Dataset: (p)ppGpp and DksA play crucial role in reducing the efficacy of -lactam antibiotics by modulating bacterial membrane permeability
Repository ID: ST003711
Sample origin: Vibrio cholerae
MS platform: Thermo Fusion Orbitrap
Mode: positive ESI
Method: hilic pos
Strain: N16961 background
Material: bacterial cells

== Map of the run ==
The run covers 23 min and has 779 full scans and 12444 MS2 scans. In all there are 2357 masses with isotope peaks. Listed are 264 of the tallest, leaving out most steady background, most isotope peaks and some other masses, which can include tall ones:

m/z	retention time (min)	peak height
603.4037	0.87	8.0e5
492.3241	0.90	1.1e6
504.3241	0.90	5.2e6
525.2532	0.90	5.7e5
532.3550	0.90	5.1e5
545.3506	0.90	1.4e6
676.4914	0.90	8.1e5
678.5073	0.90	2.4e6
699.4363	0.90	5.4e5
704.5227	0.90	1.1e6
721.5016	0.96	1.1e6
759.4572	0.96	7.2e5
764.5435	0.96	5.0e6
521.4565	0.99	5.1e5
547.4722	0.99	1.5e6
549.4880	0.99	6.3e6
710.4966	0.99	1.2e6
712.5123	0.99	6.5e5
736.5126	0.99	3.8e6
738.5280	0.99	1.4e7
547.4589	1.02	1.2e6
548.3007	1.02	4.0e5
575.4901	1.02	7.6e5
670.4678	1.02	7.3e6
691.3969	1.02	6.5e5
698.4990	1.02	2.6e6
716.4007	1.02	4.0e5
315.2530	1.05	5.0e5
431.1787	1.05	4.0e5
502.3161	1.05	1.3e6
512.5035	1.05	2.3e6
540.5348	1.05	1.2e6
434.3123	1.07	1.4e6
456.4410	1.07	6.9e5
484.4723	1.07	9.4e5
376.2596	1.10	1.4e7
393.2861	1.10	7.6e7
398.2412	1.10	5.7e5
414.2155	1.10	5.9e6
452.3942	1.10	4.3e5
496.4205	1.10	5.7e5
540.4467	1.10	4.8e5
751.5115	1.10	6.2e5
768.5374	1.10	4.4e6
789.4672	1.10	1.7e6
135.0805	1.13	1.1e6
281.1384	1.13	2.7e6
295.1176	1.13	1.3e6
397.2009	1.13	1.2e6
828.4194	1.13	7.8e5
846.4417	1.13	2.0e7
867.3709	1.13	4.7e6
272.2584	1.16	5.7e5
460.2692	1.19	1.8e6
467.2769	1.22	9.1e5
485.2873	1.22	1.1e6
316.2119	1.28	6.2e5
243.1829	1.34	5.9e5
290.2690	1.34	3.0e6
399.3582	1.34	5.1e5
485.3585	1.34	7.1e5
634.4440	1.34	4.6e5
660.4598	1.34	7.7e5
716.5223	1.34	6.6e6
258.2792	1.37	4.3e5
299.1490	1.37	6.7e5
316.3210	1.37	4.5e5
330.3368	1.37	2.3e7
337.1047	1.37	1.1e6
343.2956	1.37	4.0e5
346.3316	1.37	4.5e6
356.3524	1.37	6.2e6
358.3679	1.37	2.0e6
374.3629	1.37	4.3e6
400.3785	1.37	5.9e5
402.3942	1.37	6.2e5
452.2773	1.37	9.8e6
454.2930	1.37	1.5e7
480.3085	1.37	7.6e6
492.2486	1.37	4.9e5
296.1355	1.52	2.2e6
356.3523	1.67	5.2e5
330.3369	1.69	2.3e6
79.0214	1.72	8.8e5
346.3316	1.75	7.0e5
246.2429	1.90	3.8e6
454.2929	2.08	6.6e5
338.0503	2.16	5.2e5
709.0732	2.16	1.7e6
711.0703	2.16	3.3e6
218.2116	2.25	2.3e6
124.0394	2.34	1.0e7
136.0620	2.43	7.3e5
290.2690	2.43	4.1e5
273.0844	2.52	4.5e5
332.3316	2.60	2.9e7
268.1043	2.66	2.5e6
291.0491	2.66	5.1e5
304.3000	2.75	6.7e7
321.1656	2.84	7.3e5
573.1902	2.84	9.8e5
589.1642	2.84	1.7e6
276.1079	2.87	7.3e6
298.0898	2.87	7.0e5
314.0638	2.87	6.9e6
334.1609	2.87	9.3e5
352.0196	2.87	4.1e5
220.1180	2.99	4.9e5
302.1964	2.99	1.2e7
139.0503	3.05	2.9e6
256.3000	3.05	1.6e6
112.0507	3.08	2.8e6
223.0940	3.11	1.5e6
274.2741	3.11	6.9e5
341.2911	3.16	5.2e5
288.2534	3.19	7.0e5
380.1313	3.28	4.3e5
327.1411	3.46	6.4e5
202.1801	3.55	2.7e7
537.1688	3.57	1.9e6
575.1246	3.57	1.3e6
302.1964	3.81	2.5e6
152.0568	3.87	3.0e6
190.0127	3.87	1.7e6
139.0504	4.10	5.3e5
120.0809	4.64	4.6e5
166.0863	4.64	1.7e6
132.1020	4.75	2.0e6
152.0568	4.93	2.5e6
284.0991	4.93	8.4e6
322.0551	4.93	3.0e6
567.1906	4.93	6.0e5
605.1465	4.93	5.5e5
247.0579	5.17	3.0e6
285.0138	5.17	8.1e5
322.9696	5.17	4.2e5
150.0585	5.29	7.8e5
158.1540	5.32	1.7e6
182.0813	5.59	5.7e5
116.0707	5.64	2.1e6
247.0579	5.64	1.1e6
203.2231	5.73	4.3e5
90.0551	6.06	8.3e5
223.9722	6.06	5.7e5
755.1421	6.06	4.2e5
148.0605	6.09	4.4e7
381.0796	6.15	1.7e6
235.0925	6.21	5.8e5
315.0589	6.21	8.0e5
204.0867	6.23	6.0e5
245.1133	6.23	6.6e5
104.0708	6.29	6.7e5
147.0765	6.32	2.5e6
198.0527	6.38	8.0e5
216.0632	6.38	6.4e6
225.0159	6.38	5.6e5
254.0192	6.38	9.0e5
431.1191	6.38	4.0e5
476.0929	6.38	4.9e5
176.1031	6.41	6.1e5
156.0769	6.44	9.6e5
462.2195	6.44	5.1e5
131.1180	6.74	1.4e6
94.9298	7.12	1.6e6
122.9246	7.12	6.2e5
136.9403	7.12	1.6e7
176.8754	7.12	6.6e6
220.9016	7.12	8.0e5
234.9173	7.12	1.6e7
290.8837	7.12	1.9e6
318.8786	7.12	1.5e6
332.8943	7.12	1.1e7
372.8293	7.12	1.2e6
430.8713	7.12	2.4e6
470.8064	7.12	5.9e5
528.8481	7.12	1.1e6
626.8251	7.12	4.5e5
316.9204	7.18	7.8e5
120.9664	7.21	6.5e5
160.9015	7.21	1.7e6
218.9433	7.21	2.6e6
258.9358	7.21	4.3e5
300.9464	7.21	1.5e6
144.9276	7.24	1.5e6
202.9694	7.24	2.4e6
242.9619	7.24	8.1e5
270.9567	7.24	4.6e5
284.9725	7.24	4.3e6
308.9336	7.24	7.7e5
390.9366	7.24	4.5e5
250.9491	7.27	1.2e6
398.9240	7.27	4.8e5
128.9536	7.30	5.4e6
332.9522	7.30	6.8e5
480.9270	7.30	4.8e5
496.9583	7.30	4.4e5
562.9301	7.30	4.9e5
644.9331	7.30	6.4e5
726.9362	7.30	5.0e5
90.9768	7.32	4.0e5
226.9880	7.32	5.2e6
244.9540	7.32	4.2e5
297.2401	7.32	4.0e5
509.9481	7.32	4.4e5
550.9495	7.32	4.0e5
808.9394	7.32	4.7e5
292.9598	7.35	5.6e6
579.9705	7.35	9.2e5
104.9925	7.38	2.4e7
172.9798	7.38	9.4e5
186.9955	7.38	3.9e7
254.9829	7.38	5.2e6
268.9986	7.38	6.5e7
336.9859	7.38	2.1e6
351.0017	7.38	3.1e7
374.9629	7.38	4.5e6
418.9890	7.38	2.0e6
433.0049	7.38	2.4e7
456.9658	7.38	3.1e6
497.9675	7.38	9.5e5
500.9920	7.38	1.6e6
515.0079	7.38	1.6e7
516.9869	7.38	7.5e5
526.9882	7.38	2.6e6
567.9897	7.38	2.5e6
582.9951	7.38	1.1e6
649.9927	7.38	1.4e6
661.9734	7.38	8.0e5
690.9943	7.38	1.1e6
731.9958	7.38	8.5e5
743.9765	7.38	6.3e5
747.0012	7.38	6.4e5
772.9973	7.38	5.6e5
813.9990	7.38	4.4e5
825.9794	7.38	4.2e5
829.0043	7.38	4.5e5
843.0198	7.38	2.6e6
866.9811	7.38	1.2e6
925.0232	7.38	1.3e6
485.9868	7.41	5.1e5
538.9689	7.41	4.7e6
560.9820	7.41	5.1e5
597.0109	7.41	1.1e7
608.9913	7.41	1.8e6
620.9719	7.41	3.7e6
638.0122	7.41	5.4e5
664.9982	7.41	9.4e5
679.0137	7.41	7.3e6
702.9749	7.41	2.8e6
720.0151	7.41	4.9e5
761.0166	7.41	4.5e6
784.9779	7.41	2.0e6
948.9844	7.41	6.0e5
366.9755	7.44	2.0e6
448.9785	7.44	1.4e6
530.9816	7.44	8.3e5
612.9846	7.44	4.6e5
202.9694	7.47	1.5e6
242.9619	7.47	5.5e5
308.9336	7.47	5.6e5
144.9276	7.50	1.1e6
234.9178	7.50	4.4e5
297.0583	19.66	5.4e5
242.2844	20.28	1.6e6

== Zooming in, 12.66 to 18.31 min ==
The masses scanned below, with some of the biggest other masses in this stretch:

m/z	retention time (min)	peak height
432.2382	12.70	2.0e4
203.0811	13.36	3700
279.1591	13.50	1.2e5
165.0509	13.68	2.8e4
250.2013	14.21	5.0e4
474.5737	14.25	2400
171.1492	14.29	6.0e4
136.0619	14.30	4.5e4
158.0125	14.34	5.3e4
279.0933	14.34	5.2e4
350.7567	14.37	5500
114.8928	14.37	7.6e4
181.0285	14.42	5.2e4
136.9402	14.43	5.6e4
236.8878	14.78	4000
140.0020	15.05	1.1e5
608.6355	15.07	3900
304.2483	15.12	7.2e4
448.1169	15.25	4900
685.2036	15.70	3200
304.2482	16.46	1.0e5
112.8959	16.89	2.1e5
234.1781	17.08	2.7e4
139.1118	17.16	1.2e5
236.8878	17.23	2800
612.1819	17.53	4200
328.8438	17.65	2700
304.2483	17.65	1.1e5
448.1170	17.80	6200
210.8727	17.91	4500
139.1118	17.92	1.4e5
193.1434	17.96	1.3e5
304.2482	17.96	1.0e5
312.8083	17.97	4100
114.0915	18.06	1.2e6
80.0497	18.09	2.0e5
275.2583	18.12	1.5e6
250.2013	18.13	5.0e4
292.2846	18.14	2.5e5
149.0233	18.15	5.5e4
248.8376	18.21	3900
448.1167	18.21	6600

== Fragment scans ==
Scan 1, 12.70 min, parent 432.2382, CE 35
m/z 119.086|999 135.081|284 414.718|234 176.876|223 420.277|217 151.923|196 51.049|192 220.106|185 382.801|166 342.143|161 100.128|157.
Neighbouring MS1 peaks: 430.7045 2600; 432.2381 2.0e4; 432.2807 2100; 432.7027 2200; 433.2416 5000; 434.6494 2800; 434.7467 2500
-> Best ion formula, uncertain: C24H34NO6+. Some main peaks are unassigned, so the spectrum may be mixed.

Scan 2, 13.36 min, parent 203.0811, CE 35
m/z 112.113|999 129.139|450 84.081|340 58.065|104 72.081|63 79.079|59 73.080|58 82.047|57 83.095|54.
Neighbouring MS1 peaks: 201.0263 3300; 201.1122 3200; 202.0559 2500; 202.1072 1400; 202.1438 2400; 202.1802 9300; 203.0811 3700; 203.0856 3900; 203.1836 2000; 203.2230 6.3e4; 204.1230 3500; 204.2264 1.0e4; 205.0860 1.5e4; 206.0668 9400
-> Unknown. The spectrum may be mixed.

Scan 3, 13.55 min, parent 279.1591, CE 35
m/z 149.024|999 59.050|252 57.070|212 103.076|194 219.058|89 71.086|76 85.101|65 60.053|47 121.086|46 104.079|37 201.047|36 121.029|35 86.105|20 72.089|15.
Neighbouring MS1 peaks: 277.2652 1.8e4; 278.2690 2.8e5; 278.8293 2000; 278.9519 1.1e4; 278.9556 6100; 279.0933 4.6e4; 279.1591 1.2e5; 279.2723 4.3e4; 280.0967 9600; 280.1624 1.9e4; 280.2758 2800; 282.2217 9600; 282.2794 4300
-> Ion C16H23O4+, likely [M+H]+ of C16H22O4; structure open. Class: Benzene and substituted derivatives.

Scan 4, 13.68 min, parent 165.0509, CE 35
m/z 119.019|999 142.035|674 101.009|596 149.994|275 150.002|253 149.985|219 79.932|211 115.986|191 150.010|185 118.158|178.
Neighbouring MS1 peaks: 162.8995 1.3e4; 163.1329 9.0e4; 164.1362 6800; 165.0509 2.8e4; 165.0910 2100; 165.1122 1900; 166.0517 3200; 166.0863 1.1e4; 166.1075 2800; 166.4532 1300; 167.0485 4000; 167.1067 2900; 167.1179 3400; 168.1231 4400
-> Reads as magnesium adduct ion (MgC6H9N2O2+).

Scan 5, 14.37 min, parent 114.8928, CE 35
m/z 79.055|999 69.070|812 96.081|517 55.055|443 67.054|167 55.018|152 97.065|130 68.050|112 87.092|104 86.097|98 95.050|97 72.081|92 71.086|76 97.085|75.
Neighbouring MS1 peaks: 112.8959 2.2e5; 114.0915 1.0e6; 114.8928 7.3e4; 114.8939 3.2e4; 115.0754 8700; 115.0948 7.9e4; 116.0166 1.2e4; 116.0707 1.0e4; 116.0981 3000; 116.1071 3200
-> No annotation. The spectrum may be mixed.

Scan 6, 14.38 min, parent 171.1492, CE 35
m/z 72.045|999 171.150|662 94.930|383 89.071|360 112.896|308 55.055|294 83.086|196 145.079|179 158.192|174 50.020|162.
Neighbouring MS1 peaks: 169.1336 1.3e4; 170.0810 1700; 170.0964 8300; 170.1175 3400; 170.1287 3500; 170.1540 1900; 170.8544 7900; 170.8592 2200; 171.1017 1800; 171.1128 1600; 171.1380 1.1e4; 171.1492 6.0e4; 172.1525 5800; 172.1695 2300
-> Tentatively 3-Cyclohexyl-1,1-dimethylurea, CN(C)C(=O)NC1CCCCC1 (C9H18N2O, [M+H]+).
Chance of each structure for C9H18N2O [M+H]+:
- 0.60 3-Cyclohexyl-1,1-dimethylurea, CN(C)C(=O)NC1CCCCC1
- 0.05 N,N,4,4,6-pentamethyl-5,6-dihydro-1,3-oxazin-2-amine, CC1CC(C)(C)N=C(N(C)C)O1
- 0.35 not listed

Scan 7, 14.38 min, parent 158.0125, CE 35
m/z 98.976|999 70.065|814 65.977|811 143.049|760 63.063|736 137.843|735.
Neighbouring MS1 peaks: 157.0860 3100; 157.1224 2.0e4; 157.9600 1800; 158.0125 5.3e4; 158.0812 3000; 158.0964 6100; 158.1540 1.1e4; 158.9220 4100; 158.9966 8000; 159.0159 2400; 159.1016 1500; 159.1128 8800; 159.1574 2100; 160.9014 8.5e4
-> Reads as inorganic or metal-containing ion. A better scan would help confirm this.

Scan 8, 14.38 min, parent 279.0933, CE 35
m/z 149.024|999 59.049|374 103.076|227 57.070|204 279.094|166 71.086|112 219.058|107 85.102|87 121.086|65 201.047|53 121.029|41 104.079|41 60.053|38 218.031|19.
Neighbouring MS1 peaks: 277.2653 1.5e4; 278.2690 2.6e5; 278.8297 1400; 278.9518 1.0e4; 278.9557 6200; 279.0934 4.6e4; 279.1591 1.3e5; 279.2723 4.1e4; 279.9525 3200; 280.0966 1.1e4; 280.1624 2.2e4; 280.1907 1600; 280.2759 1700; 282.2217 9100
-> Best ion formula, uncertain: C18H16OP+. Some main peaks are unassigned, so the spectrum may be mixed. The spectrum may be mixed.

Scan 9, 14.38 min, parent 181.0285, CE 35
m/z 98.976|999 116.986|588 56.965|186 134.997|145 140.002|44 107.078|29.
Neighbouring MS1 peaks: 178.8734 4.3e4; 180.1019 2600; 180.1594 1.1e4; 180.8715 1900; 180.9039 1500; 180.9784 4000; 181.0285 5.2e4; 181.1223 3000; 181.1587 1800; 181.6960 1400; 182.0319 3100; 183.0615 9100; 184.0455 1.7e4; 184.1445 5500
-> Reads as inorganic or metal-containing ion.

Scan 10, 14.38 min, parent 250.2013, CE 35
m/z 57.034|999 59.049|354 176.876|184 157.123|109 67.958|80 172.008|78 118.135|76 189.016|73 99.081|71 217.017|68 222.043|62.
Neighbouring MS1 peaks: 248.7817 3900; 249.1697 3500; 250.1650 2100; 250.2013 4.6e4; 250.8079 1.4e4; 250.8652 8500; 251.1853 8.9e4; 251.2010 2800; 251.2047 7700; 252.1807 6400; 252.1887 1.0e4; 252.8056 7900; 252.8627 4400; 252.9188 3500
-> Best ion formula, uncertain: C12H28NO4+.
Chance of each structure for C12H24O4 [M+NH4]+:
- 0.31 C=CCOCC(C)OCC(C)OCC(C)O
- 0.05 2-[2-(2-prop-2-enoxypropoxy)propoxy]propan-1-ol, C=CCOC(C)COC(C)COC(C)CO
- 0.64 not listed

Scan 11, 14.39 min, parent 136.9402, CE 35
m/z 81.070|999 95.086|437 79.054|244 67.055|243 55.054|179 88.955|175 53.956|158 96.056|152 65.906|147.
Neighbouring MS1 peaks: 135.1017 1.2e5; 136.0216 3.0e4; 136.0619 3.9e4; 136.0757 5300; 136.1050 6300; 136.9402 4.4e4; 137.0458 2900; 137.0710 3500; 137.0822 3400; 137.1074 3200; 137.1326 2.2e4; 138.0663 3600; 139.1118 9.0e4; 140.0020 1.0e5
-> Not annotated.

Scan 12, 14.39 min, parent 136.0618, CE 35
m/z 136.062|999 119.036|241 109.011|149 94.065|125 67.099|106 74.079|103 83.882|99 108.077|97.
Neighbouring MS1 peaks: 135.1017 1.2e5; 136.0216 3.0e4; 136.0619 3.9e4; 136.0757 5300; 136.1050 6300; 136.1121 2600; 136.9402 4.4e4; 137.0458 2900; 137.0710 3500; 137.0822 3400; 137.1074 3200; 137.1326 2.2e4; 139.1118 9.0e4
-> Neutral losses: NH3 to 119.036. Composition C5H6N5+; not identified further. The spectrum may be mixed.

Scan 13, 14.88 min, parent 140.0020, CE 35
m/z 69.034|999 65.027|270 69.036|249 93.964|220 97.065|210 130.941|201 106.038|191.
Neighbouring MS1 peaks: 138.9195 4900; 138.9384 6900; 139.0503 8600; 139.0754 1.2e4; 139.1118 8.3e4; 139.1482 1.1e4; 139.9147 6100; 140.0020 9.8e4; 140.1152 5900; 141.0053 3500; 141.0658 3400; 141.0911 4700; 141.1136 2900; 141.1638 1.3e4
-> No confident match or formula.

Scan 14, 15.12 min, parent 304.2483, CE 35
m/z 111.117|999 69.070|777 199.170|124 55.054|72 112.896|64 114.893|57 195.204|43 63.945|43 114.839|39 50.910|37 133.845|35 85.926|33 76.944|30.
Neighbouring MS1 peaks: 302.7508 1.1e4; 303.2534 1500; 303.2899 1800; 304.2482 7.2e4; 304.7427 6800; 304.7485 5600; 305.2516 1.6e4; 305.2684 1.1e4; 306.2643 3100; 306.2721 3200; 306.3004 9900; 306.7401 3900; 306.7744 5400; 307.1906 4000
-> Fragments: 111.117 C8H15+, 69.070 C5H9+. Best structure, with high confidence: 2,2,4-Trimethyl-1,3-pentadienol diisobutyrate, CC(C)C(=O)OCC(C)(C)C(OC(=O)C(C)C)C(C)C (C16H30O4, [M+NH4]+). Class: Carboxylic acids and derivatives.
Chance of each structure for C16H30O4 [M+NH4]+:
- 0.90 2,2,4-Trimethyl-1,3-pentadienol diisobutyrate, CC(C)C(=O)OCC(C)(C)C(OC(=O)C(C)C)C(C)C
- 0.10 not listed

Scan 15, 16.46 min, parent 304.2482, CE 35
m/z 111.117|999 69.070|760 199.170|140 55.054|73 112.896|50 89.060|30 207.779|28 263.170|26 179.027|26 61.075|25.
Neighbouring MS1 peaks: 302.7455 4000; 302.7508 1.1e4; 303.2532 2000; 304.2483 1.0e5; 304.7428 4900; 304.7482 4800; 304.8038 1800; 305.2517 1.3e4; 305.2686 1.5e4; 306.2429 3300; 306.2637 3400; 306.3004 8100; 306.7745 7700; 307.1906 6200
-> Assigned product ions: 199.170 C12H23O2+, 111.117 C8H15+, 69.070 C5H9+, 55.054 C4H7+. Best structure, with high confidence: 2,2,4-Trimethyl-1,3-pentadienol diisobutyrate, CC(C)C(=O)OCC(C)(C)C(OC(=O)C(C)C)C(C)C (C16H30O4, [M+NH4]+). Class: Carboxylic acids and derivatives.
Chance of each structure for C16H30O4 [M+NH4]+:
- 0.91 2,2,4-Trimethyl-1,3-pentadienol diisobutyrate, CC(C)C(=O)OCC(C)(C)C(OC(=O)C(C)C)C(C)C
- 0.09 not listed

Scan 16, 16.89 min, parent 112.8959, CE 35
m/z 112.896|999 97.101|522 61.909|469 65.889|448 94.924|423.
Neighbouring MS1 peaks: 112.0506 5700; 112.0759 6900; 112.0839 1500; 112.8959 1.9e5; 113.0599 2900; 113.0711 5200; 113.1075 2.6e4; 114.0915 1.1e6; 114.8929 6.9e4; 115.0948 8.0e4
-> Reads as inorganic or metal-containing ion.

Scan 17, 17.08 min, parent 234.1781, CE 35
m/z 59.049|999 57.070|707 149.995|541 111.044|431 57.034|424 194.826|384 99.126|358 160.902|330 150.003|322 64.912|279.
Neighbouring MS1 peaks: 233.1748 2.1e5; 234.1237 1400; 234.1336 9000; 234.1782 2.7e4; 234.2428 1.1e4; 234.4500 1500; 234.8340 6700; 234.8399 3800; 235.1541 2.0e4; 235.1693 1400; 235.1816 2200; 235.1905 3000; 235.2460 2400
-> Composition C12H25O4+; not identified further. The selected precursor is its M+1 isotope peak. The spectrum may be mixed.

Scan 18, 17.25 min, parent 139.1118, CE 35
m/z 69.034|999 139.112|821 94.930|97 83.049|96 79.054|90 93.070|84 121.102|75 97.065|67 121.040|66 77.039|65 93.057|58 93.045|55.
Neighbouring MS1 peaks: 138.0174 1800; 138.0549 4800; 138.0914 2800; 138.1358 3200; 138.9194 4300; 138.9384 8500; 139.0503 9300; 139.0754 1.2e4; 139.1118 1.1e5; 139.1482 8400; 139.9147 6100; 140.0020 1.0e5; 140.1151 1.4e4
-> C9H14O, [M+H]+: Isophorone or an isomer (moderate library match). CC1=CC(=O)CC(C)(C)C1

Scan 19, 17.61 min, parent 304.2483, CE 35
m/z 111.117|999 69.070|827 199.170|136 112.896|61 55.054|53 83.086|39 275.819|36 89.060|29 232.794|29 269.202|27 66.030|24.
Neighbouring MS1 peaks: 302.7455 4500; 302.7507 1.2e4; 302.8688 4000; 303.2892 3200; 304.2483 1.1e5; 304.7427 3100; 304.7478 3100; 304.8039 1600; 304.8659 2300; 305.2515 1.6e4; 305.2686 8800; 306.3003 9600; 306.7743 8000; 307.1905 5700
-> Composition C16H34NO4+; not identified further. Class: Carboxylic acids and derivatives.

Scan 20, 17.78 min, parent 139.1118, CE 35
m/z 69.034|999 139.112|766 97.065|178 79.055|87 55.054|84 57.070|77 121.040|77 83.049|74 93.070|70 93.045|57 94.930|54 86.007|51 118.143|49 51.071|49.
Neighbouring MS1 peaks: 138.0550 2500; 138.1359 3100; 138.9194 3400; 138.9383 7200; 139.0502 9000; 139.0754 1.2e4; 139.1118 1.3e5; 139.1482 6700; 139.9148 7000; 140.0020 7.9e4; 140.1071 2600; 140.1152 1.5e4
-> Level 3: C9H14O | [M+H]+ | Isophorone or isomer | CC1=CC(=O)CC(C)(C)C1. Compound class: Organic oxygen compounds / Organooxygen compounds.

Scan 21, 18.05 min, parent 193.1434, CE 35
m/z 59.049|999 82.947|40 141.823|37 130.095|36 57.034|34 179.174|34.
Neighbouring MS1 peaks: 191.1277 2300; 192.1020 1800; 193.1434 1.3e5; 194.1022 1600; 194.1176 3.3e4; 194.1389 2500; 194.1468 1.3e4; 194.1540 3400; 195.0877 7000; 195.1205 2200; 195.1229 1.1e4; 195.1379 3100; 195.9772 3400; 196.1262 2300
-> Composition C9H21O4+; not identified further.
Chance of each structure for C9H20O4 [M+H]+:
- 0.14 3-[3-(3-hydroxypropoxy)propoxy]propan-1-ol, OCCCOCCCOCCCO
- 0.05 CC(CO)OCCCOCCCO (in silico)
- 0.04 CCOCCC(OCC)OCCO (in silico)
- 0.03 2-[2-(1-hydroxypropan-2-yloxy)propoxy]propan-1-ol, CC(CO)OCC(C)OC(C)CO
- 0.74 not listed

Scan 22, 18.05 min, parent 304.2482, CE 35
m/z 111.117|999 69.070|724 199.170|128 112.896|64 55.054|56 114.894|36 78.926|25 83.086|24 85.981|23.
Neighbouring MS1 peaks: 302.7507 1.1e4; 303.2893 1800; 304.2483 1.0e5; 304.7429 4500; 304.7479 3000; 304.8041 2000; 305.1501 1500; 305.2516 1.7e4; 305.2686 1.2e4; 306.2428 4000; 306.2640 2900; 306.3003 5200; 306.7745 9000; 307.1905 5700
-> Composition C16H34NO4+; not identified further.

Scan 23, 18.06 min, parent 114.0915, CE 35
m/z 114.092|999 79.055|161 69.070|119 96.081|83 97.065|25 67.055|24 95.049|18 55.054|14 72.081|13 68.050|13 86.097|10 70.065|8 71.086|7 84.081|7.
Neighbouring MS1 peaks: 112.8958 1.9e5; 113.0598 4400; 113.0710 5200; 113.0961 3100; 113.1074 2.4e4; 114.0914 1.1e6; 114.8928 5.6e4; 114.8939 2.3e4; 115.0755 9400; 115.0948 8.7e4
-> Composition C6H12NO+; not identified further.

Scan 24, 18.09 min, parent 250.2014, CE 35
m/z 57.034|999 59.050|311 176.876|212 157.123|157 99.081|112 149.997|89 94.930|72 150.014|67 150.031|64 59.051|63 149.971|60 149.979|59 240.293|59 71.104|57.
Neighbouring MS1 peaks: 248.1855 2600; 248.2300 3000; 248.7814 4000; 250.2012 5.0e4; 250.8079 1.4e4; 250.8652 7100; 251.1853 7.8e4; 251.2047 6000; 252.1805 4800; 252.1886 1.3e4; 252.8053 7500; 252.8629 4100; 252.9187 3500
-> Composition C12H28NO4+; not identified further. This ion alone may not settle the call.

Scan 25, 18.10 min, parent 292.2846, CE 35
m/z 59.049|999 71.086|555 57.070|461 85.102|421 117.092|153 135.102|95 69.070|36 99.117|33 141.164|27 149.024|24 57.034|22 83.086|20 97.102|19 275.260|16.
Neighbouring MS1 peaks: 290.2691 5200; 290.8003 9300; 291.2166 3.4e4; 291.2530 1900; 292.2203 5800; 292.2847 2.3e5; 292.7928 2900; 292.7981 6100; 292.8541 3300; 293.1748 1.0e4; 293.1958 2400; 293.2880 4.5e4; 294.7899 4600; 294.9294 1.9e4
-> Ion C16H38NO3+, likely [M+NH4]+ of C16H34O3; structure open.

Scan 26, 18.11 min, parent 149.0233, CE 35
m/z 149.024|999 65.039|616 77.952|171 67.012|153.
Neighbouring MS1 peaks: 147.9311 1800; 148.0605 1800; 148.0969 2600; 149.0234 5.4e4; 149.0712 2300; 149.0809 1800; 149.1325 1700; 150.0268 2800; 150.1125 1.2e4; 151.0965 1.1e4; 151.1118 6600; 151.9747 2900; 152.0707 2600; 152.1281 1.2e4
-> Composition C8H5O3+; not identified further.

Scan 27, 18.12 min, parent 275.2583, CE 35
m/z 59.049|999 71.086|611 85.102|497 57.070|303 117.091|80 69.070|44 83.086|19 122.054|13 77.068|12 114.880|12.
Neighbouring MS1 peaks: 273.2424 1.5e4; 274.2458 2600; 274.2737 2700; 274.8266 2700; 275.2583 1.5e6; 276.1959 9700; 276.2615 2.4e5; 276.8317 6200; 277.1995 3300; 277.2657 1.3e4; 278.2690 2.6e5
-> Assigned ions: 85.102 C6H13+, 71.086 C5H11+, 59.049 C3H7O+, 57.070 C4H9+. Ion C16H35O3+, likely [M+H]+ of C16H34O3; structure open.
Chance of each structure for C16H34O3 [M+H]+:
- 0.11 1-(1-decoxypropan-2-yloxy)propan-2-ol, CCCCCCCCCCOCC(C)OCC(C)O
- 0.08 CC(C)CCCC(C)CCOCC(C)OCC(C)O (in silico)
- 0.81 not listed

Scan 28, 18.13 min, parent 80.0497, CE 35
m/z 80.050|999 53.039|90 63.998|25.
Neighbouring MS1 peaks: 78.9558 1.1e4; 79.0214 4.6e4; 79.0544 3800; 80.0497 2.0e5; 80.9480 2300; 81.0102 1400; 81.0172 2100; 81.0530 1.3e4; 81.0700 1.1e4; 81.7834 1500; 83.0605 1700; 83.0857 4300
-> Composition C5H6N+; not identified further.

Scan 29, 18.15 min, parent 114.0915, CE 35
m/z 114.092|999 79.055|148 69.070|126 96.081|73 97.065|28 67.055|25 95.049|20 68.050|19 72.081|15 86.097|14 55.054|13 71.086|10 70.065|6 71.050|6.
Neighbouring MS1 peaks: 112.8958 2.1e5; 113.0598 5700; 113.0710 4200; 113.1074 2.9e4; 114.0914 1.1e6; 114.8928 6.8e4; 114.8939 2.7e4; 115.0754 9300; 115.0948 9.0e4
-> Assigned ions: 97.065 C6H9O+, 96.081 C6H10N+, 79.055 C6H7+, 69.070 C5H9+. Composition C6H12NO+; not identified further.

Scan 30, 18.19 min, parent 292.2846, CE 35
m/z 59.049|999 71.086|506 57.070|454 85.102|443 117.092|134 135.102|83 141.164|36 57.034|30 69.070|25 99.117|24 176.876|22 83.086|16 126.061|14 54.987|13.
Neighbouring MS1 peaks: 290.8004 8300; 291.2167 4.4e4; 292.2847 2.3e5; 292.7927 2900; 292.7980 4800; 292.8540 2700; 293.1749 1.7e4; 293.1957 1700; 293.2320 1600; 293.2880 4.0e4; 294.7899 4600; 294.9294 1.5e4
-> Ion C16H38NO3+, likely [M+NH4]+ of C16H34O3; structure open.

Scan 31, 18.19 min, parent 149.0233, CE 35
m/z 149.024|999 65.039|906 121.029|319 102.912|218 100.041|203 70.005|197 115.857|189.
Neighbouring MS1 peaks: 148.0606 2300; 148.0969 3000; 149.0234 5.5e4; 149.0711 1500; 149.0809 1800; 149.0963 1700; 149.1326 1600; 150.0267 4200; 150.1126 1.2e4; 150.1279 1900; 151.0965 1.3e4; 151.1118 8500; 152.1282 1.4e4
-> Assigned product ions: 121.029 C7H5O2+, 65.039 C5H5+. Composition C8H5O3+; not identified further.

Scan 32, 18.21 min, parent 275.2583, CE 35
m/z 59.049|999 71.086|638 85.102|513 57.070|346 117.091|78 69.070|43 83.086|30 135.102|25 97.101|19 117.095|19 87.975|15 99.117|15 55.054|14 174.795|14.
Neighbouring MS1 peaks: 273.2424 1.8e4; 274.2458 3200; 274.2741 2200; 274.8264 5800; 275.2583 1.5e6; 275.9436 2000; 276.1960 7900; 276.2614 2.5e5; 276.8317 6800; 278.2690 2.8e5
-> Assigned ions: 117.091 C6H13O2+, 85.102 C6H13+, 71.086 C5H11+, 69.070 C5H9+, 59.049 C3H7O+, 57.070 C4H9+. Ion C16H35O3+, likely [M+H]+ of C16H34O3; structure open.
Chance of each structure for C16H34O3 [M+H]+:
- 0.11 1-(1-decoxypropan-2-yloxy)propan-2-ol, CCCCCCCCCCOCC(C)OCC(C)O
- 0.08 CC(C)CCCC(C)CCOCC(C)OCC(C)O (in silico)
- 0.81 not listed

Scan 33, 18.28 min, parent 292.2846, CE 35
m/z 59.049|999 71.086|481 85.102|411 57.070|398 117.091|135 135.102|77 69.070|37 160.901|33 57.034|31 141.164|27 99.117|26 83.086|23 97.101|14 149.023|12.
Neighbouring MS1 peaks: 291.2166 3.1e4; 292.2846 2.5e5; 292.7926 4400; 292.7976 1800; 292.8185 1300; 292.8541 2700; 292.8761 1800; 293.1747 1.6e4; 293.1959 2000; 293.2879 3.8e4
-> Ion C16H38NO3+, likely [M+NH4]+ of C16H34O3; structure open.

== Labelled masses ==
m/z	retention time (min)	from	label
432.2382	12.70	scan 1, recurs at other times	tentatively C24H34NO6+ (the spectrum may be mixed) (perhaps background, or a peak's tail)
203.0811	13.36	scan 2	unassigned
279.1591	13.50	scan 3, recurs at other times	probably C16H22O4 [M+H]+ (perhaps background, or a peak's tail)
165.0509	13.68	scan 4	probably a magnesium adduct ion
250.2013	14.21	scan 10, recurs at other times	tentatively C12H28NO4+ (perhaps background, or a peak's tail)
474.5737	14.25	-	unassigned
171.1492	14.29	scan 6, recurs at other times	tentatively 3-Cyclohexyl-1,1-dimethylurea, C9H18N2O [M+H]+ (perhaps background, or a peak's tail)
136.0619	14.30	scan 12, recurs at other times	probably C5H6N5+ (the spectrum may be mixed) (perhaps background, or a peak's tail)
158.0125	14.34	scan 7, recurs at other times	probably an inorganic or metal-containing ion (perhaps background, or a peak's tail)
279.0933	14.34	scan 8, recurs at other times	tentatively C18H16OP+ (the spectrum may be mixed) (perhaps background, or a peak's tail)
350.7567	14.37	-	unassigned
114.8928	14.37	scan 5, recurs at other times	unassigned (perhaps background, or a peak's tail)
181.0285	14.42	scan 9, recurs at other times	probably an inorganic or metal-containing ion (perhaps background, or a peak's tail)
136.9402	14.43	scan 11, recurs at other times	unassigned (perhaps background, or a peak's tail)
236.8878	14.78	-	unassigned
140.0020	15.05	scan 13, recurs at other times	unassigned (perhaps background, or a peak's tail)
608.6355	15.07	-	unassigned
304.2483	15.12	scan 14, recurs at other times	2,2,4-Trimethyl-1,3-pentadienol diisobutyrate, C16H30O4 [M+NH4]+, usually a lab contaminant (perhaps background, or a peak's tail)
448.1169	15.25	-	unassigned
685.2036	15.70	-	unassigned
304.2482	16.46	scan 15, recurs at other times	2,2,4-Trimethyl-1,3-pentadienol diisobutyrate, C16H30O4 [M+NH4]+, usually a lab contaminant (perhaps background, or a peak's tail)
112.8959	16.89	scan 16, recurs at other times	probably an inorganic or metal-containing ion (perhaps background, or a peak's tail)
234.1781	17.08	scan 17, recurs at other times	perhaps an isotope peak of C12H25O4+ (perhaps background, or a peak's tail)
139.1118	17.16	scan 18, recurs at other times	tentatively Isophorone or an isomer, C9H14O [M+H]+ (perhaps background, or a peak's tail)
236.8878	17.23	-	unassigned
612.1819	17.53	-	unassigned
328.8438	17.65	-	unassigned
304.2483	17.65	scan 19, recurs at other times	C16H34NO4+ (perhaps background, or a peak's tail)
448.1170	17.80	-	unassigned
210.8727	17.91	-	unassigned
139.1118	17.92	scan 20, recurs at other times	tentatively Isophorone or an isomer, C9H14O [M+H]+ (perhaps background, or a peak's tail)
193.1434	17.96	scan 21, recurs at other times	C9H21O4+ (perhaps background, or a peak's tail)
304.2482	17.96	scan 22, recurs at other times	C16H34NO4+ (perhaps background, or a peak's tail)
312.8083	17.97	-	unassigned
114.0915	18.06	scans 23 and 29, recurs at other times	C6H12NO+ (perhaps background, or a peak's tail)
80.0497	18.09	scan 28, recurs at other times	C5H6N+ (perhaps background, or a peak's tail)
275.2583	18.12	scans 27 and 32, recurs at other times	probably C16H34O3 [M+H]+ (perhaps background, or a peak's tail)
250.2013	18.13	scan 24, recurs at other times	probably C12H28NO4+ (perhaps background, or a peak's tail)
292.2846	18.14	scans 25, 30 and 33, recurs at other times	probably C16H34O3 [M+NH4]+ (perhaps background, or a peak's tail)
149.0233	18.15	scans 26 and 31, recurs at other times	C8H5O3+ (perhaps background, or a peak's tail)
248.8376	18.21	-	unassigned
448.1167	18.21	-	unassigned